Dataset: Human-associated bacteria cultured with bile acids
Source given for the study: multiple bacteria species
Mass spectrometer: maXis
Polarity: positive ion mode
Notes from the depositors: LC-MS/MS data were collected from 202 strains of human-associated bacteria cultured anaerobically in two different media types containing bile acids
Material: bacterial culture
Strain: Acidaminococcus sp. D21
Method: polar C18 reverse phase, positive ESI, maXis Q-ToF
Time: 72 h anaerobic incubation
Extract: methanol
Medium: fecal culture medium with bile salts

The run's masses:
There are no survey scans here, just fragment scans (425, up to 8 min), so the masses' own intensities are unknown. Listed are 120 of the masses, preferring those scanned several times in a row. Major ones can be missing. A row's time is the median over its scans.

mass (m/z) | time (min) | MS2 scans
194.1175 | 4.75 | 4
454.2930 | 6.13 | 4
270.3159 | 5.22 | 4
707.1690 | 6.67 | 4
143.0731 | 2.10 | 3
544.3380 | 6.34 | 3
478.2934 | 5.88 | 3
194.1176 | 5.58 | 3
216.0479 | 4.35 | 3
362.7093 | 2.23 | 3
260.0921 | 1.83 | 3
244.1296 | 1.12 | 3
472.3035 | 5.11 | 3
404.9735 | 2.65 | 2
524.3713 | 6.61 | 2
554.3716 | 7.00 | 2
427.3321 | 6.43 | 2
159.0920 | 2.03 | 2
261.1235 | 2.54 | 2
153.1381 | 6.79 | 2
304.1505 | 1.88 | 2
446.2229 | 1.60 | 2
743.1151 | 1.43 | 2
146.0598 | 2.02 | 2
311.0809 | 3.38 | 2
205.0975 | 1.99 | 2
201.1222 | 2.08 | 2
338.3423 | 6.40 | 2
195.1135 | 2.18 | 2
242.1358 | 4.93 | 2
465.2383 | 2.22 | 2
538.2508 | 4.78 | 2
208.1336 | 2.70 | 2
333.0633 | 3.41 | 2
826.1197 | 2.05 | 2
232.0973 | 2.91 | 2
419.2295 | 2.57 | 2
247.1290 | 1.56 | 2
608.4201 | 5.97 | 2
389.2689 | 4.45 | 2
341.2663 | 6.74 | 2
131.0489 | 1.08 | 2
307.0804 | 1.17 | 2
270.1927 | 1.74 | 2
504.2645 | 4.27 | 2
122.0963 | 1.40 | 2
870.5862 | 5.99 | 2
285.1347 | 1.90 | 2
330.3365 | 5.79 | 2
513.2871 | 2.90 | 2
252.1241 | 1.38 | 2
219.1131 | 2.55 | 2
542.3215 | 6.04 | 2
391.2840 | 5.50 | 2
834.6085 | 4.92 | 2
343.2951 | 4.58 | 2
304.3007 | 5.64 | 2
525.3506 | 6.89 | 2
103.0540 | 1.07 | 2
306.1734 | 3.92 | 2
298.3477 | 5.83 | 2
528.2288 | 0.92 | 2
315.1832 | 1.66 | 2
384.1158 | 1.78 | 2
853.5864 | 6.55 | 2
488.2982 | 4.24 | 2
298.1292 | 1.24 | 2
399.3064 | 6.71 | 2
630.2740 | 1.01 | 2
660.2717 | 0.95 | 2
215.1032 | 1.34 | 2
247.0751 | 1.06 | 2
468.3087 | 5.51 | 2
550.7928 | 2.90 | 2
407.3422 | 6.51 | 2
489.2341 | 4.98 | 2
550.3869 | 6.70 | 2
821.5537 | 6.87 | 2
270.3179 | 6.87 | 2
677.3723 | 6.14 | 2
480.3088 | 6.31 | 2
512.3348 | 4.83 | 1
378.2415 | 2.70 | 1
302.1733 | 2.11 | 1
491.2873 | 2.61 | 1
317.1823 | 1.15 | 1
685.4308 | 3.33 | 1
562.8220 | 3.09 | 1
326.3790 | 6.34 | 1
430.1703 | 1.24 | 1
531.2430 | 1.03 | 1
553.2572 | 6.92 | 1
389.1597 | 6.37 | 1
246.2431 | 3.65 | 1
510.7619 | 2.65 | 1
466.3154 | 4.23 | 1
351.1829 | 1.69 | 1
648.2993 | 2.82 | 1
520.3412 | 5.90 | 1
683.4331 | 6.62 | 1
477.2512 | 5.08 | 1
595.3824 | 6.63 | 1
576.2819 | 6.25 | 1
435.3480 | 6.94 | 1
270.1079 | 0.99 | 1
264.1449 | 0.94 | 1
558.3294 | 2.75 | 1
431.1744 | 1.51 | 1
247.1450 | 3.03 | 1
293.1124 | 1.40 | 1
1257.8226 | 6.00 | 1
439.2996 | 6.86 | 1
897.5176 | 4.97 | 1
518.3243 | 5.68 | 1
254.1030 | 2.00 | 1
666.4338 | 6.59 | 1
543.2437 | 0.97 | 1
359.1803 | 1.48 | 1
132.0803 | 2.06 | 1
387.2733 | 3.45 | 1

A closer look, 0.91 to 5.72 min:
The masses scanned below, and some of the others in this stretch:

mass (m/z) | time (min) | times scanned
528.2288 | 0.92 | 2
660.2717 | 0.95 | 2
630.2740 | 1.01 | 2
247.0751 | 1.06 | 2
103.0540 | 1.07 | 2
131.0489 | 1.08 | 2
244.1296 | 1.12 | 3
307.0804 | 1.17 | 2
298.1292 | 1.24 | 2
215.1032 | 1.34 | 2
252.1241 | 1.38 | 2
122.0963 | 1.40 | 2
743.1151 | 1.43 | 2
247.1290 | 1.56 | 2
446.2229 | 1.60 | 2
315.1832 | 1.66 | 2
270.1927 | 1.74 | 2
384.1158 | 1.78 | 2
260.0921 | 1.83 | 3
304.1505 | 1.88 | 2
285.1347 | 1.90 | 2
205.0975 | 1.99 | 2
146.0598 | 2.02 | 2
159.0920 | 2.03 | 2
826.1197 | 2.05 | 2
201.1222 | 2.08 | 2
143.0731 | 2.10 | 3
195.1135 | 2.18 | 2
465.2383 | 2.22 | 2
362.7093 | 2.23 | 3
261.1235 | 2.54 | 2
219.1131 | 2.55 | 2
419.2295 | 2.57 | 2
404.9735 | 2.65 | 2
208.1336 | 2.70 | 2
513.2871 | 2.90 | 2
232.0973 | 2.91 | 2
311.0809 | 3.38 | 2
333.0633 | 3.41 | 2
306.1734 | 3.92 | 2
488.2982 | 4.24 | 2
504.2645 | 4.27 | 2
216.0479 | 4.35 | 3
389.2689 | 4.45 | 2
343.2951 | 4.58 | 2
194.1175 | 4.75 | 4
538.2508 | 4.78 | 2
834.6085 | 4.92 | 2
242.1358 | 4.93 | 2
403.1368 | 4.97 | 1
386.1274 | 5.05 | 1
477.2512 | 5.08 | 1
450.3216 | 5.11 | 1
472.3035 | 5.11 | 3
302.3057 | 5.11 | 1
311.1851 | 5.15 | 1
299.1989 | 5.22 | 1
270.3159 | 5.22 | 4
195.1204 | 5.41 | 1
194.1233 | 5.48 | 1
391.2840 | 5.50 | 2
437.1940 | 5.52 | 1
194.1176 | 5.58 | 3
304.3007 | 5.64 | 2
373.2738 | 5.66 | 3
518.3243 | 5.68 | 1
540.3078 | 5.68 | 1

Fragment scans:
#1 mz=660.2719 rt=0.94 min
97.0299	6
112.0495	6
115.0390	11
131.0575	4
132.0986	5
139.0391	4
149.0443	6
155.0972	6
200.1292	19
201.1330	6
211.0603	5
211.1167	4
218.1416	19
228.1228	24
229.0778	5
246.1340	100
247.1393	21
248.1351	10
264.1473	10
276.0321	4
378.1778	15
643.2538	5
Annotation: Small ions: 115.0390 C5H7O3+, 112.0495 C4H6N3O+.

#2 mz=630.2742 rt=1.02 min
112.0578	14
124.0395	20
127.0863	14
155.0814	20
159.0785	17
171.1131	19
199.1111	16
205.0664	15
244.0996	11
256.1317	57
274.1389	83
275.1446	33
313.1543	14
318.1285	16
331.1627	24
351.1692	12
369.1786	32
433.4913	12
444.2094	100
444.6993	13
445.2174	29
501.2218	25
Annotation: Likely formula C25H39N7O12 ([M+H]+, ion C25H40N7O12+). A better scan would help confirm this. Estimated probability 0.85.
Annotated peaks:
  124.0395 C6H6NO2+
  127.0863 C6H11N2O+
  155.0814 C7H11N2O2+
  159.0785 C9H9N3+•
  171.1131 C8H15N2O2+
  199.1111 C14H15O+
  274.1389 C11H20N3O5+
  313.1543 C18H21N2O3+
  351.1692 C18H25NO6+•
Structure candidates for C25H39N7O12 [M+H]+, most likely first:
  CC(O)C(NC(=O)C1CCCN1C(=O)CNC(=O)C1CC(O)CN1C(=O)C(CCC(=O)O)NC(=O)CN)C(=O)NCC(=O)O (in silico): 0.12
  something else: 0.88

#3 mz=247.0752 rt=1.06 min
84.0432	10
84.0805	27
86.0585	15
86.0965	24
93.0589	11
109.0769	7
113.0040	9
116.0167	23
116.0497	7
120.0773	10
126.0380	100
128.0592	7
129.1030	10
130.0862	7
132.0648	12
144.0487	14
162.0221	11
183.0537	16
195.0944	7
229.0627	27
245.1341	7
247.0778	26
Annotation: Ion formula probably C9H15N2O4S+. A better scan would help confirm this. Estimated probability 0.70.
Annotated peaks:
  84.0805 C5H10N+
  86.0965 C5H12N+
  109.0769 C6H9N2+
  116.0167 C4H6NOS+
  116.0497 C8H6N+
  126.0380 C6H8NS+
  129.1030 C6H13N2O+
  130.0862 C6H12NO2+
  132.0648 C5H10NO3+
  162.0221 C5H8NO3S+
  229.0627 C9H13N2O3S+

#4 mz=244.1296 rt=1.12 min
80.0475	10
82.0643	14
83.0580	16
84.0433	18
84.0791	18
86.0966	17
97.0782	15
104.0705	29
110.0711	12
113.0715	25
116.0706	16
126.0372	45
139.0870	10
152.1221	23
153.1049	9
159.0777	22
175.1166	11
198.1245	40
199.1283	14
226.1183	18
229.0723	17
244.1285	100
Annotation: Ion formula probably C10H18N3O4+. A better scan would help confirm this.

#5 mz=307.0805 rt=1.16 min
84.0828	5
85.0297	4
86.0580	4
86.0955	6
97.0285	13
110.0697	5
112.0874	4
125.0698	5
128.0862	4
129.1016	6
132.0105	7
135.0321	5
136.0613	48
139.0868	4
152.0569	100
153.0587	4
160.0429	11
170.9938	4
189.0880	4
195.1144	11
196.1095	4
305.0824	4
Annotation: Small ions: 97.0285 C5H5O2+, 86.0955 C5H12N+.

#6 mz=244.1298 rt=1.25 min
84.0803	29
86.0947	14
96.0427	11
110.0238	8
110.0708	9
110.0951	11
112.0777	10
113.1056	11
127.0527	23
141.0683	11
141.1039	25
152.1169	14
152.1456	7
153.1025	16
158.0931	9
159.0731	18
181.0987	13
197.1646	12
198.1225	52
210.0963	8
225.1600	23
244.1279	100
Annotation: Ion formula C10H18N3O4+; adduct and structure open. A better scan would help confirm this.

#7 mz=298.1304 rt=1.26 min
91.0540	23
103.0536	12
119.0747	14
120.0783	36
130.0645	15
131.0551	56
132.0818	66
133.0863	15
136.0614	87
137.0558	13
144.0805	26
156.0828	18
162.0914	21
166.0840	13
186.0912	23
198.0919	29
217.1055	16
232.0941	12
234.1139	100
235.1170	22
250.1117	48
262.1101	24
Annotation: Ion formula C14H20NO6+; adduct and structure open. A better scan would help confirm this.

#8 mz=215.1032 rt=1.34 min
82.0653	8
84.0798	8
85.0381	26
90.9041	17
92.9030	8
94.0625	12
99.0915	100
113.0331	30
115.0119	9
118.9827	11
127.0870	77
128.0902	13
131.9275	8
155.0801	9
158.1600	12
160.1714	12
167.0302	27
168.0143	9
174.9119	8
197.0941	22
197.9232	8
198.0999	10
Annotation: Likely formula C9H14N2O4 ([M+H]+, ion C9H15N2O4+).

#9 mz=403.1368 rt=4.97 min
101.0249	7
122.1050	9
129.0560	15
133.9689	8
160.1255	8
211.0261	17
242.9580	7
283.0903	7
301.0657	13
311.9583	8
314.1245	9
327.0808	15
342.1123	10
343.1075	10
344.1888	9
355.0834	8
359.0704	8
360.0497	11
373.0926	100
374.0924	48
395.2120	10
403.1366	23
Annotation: Tentatively Nobiletin, COc1ccc(-c2cc(=O)c3c(OC)c(OC)c(OC)c(OC)c3o2)cc1OC or a related isomer (C21H22O8, [M+H]+).

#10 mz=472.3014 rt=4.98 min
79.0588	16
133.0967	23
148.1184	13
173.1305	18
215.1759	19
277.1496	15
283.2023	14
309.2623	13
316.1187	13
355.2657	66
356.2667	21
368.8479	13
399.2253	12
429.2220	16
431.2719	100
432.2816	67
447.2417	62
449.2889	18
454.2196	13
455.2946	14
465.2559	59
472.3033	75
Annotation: Ion formula probably C26H43NNaO5+. A better scan would help confirm this. Much of the strong signal is not assigned to this ion.

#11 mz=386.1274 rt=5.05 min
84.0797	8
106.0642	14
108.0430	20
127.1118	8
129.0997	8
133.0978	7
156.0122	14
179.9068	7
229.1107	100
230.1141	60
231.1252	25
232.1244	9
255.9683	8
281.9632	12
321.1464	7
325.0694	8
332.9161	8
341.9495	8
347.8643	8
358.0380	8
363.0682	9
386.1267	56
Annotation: Likely formula C18H19N5O3S ([M+H]+, ion C18H20N5O3S+).

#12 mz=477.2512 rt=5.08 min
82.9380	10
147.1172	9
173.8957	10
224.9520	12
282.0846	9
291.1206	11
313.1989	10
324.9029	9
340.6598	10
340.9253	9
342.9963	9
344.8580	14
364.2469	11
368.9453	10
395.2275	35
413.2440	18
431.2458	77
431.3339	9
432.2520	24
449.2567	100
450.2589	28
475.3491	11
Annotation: Ion formula probably C27H33N4O4+. A better scan would help confirm this. Estimated probability 0.71.
Annotated peaks:
  147.1172 C11H15+
  291.1206 C14H17N3O4+•
  313.1989 C15H27N3O4+•
  431.2458 C26H31N4O2+
  449.2567 C26H33N4O3+

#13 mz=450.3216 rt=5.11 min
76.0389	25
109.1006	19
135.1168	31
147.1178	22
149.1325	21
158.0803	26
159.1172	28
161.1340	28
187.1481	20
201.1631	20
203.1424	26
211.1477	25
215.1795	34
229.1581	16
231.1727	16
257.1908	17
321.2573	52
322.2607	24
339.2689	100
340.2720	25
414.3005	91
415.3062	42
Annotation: Putatively glycodeoxycholic acid (C26H43NO5, [M+H]+): CC(CCC(=O)NCC(=O)O)C1CCC2C3CCC4CC(O)CCC4(C)C3CC(O)C12C.
Annotated peaks:
  109.1006 C8H13+
  135.1168 C10H15+
  149.1325 C11H17+
  158.0803 C7H12NO3+ (piece *C(C)CCC(=O)NCC(=O)O)
  159.1172 C12H15+
  187.1481 C14H19+
  201.1631 C15H21+
  203.1424 C14H19O+
  211.1477 C16H19+
  215.1795 C16H23+
  229.1581 C16H21O+
  231.1727 C16H23O+
  257.1908 C18H25O+
  321.2573 C24H33+
  339.2689 C24H35O+
  414.3005 C26H40NO3+

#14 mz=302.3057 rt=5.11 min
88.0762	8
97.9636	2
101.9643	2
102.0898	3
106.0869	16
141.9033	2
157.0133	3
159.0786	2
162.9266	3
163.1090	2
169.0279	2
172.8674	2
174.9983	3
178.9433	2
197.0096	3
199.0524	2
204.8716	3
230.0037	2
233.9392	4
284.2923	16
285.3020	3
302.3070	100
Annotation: Ion formula C18H40NO2+; adduct and structure open.

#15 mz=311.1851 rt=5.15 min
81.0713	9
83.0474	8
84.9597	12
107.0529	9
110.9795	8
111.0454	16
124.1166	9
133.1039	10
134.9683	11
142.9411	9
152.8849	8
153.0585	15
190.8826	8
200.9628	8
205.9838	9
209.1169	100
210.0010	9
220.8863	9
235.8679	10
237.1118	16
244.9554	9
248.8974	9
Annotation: Ion formula probably C17H27O5+. Estimated probability 0.64.
Annotated peaks:
  209.1169 C12H17O3+
  237.1118 C13H17O4+
Structure candidates for C17H26O5 [M+H]+, most likely first:
  COCCCOc1cc(CC(C(=O)O)C(C)C)ccc1OC: 0.12
  Portentol, CC1OC2(C(C)C(O)C1C)C(C)C1OC(=O)C2(C)C(=O)C1C: 0.08
  something else: 0.80

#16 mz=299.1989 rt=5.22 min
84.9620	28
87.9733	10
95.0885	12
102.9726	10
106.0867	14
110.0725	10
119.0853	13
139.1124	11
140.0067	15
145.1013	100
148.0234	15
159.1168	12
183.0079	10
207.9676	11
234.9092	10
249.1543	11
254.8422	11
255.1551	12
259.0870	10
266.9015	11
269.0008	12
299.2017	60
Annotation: Small ions: 159.1168 C12H15+, 145.1013 C11H13+, 139.1124 C9H15O+, 119.0853 C9H11+, 106.0867 C4H12NO2+.

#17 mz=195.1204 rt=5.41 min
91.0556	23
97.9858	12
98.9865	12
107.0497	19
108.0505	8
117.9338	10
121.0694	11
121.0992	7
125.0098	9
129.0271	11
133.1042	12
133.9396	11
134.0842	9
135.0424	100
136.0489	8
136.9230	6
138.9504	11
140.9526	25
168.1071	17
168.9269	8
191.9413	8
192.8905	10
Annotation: Ion formula probably C11H16NO2+. The selected precursor is its M+1 isotope peak.

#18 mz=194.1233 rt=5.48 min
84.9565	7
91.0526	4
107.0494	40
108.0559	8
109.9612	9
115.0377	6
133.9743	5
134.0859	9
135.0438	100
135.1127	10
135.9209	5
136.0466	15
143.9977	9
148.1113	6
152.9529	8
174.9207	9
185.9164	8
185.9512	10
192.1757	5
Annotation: Not annotated.

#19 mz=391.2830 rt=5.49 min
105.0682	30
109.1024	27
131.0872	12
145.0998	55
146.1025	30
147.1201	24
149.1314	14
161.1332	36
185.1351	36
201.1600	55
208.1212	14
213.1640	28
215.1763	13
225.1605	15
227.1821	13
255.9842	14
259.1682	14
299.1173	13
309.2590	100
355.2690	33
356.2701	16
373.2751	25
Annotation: Ion formula C24H39O4+; adduct and structure open. Much of the strong signal is not assigned to this ion.

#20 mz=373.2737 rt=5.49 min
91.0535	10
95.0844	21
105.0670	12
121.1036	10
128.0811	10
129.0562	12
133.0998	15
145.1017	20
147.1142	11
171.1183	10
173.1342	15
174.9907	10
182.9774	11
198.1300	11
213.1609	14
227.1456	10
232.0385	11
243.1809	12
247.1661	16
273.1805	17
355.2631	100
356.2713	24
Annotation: Ion formula C24H37O3+; adduct and structure open.

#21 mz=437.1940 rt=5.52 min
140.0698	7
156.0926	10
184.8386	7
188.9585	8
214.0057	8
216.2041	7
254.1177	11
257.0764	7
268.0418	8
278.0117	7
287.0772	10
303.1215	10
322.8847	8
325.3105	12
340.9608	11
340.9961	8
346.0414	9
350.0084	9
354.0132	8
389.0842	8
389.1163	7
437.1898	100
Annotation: Ion formula probably C24H30NaO6+. A better scan would help confirm this.

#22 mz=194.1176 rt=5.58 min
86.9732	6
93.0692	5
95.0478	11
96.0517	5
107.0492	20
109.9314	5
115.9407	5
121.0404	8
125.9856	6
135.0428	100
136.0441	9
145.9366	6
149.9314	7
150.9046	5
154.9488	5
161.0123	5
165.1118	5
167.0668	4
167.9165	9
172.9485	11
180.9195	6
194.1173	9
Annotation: Ion formula C11H16NO2+; adduct and structure open.

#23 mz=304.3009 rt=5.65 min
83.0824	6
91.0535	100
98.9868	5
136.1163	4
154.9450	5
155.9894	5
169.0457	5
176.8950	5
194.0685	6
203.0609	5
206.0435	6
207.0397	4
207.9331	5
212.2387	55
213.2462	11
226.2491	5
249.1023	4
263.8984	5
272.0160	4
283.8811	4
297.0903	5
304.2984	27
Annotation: Ion formula probably C21H38N+. Estimated probability 0.88.
Annotated peaks:
  91.0535 C7H7+
  304.2984 precursor

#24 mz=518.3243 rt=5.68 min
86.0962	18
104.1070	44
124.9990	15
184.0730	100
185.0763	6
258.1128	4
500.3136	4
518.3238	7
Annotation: lysophosphatidylcholine; LPC 18:3; C26H48NO7P; [M+H]+.
Annotated peaks:
  86.0962 C5H12N+
  104.1070 C5H14NO+
  124.9990 C2H6O4P+
  184.0730 C5H15NO4P+
  518.3238 precursor

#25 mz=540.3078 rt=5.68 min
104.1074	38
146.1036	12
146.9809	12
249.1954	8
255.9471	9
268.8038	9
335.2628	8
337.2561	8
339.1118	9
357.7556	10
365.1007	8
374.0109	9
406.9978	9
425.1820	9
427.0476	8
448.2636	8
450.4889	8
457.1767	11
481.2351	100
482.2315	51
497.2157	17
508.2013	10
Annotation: Appears at about the same time as scan 24, and the two masses fit one molecule, C26H48NO7P, as [M+H]+ there and [M+Na]+ here. The ion is then C26H48NNaO7P+.

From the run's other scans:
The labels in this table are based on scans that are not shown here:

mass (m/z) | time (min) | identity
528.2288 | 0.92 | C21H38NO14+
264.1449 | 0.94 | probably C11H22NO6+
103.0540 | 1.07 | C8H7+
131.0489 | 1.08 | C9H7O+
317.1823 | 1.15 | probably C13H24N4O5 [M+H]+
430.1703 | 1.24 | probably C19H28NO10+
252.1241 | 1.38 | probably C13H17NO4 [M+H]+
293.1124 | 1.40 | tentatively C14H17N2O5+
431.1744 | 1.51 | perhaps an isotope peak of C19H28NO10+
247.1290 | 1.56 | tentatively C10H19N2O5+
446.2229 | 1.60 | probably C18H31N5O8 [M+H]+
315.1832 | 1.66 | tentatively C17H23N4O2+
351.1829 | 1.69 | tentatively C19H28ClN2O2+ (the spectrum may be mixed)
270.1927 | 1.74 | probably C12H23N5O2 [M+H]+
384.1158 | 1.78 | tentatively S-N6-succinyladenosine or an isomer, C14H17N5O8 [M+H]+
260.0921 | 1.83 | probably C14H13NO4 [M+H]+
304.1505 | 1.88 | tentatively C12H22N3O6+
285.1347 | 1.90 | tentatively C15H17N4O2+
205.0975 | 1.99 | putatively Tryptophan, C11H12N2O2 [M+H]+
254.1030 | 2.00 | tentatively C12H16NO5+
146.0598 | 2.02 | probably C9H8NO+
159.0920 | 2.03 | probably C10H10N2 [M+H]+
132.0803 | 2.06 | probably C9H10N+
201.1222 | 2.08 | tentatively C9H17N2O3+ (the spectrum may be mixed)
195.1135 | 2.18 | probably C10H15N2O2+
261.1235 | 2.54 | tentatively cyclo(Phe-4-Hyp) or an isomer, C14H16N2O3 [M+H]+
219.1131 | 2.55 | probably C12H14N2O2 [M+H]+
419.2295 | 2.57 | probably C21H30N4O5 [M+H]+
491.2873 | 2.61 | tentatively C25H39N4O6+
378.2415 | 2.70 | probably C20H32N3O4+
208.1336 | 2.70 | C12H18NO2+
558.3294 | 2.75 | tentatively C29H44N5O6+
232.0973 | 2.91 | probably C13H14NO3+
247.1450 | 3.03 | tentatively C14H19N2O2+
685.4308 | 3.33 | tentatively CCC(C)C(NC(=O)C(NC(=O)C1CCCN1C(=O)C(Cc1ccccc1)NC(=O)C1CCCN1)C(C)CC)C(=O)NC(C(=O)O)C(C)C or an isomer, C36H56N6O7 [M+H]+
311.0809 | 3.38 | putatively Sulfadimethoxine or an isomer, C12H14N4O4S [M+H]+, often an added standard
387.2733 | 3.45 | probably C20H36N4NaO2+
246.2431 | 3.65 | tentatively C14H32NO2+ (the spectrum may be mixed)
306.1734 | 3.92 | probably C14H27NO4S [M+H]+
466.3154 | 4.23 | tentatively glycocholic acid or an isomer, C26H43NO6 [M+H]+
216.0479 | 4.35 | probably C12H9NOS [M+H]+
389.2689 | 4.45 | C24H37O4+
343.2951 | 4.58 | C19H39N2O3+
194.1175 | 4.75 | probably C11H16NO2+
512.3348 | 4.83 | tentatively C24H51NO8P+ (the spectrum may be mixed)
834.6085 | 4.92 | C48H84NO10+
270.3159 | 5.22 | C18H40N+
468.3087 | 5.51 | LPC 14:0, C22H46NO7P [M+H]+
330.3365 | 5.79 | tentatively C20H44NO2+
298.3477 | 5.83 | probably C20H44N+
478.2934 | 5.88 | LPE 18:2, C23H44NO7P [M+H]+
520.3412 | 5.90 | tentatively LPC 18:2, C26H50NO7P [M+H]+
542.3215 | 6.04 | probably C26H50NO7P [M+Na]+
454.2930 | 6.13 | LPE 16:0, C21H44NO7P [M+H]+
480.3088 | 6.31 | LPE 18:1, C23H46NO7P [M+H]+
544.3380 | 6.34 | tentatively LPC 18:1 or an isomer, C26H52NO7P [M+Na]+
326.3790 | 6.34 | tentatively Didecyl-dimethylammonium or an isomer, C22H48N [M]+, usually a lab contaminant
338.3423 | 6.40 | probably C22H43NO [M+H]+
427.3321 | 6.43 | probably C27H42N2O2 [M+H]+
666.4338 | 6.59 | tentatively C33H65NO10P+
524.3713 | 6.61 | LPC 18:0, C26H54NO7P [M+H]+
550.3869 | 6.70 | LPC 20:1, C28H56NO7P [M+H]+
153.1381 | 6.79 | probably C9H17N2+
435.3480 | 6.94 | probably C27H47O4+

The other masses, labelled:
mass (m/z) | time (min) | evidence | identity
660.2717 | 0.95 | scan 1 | unknown
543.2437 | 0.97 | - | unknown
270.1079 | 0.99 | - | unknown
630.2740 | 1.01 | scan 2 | probably C25H39N7O12 [M+H]+
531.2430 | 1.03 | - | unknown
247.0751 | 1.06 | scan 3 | tentatively C9H15N2O4S+
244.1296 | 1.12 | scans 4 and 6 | tentatively C10H18N3O4+
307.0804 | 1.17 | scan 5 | unknown
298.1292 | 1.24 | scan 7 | probably C14H20NO6+
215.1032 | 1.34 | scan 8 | probably C9H14N2O4 [M+H]+
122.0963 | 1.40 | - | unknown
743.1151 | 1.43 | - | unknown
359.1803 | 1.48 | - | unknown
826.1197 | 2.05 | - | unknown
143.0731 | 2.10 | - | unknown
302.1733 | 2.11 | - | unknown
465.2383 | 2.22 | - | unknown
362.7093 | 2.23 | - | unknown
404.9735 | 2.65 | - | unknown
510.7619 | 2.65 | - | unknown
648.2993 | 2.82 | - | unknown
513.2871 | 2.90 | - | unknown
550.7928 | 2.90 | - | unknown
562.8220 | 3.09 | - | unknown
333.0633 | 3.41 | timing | probably [M+Na]+ of the molecule that gives 311.0809 (putatively Sulfadimethoxine or an isomer), often an added standard
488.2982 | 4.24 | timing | probably [M+Na]+ of the molecule that gives 466.3154 (tentatively glycocholic acid or an isomer)
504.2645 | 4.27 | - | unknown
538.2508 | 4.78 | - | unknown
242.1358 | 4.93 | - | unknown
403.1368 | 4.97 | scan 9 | tentatively Nobiletin or an isomer, C21H22O8 [M+H]+
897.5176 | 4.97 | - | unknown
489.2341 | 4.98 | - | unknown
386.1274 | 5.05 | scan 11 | probably C18H19N5O3S [M+H]+
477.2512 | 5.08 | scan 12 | tentatively C27H33N4O4+
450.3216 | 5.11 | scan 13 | putatively glycodeoxycholic acid, C26H43NO5 [M+H]+
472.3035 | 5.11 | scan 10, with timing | probably [M+Na]+ of the molecule that gives 450.3216 (putatively glycodeoxycholic acid)
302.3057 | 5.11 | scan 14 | probably C18H40NO2+
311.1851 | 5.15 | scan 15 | tentatively C17H27O5+
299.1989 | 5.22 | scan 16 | unknown
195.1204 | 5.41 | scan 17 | perhaps an isotope peak of C11H16NO2+
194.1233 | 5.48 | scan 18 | unknown
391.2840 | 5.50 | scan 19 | probably C24H39O4+ (the spectrum may be mixed)
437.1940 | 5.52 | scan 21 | tentatively C24H30NaO6+
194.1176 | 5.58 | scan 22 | probably C11H16NO2+
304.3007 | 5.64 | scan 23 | tentatively C21H38N+
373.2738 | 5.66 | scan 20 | probably C24H37O3+
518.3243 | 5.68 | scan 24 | LPC 18:3, C26H48NO7P [M+H]+
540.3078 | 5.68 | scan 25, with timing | probably [M+Na]+ of the molecule that gives 518.3243 (LPC 18:3)
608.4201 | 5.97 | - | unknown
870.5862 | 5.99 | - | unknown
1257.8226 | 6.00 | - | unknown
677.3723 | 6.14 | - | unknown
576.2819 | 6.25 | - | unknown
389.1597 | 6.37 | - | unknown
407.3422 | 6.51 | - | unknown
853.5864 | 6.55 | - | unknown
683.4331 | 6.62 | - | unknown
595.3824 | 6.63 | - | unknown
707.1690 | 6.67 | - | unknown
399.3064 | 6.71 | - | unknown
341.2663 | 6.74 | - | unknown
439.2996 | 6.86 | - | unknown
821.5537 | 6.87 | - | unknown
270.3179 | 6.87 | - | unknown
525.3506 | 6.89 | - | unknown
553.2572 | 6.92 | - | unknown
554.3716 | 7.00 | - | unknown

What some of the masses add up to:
- At 3.38 min, 2 masses probably come from one molecule, putatively Sulfadimethoxine or an isomer (C12H14N4O4S), often an added standard: 311.0809 [M+H]+ and 333.0633 [M+Na]+.
- At 4.23 min, 2 masses probably come from one molecule, tentatively glycocholic acid or an isomer (C26H43NO6): 466.3154 [M+H]+ and 488.2982 [M+Na]+.
- At 5.11 min, 2 masses probably come from one molecule, putatively glycodeoxycholic acid (C26H43NO5): 450.3216 [M+H]+ and 472.3035 [M+Na]+.
- At 5.68 min, 2 masses probably come from one molecule, LPC 18:3 (C26H48NO7P): 518.3243 [M+H]+ and 540.3078 [M+Na]+.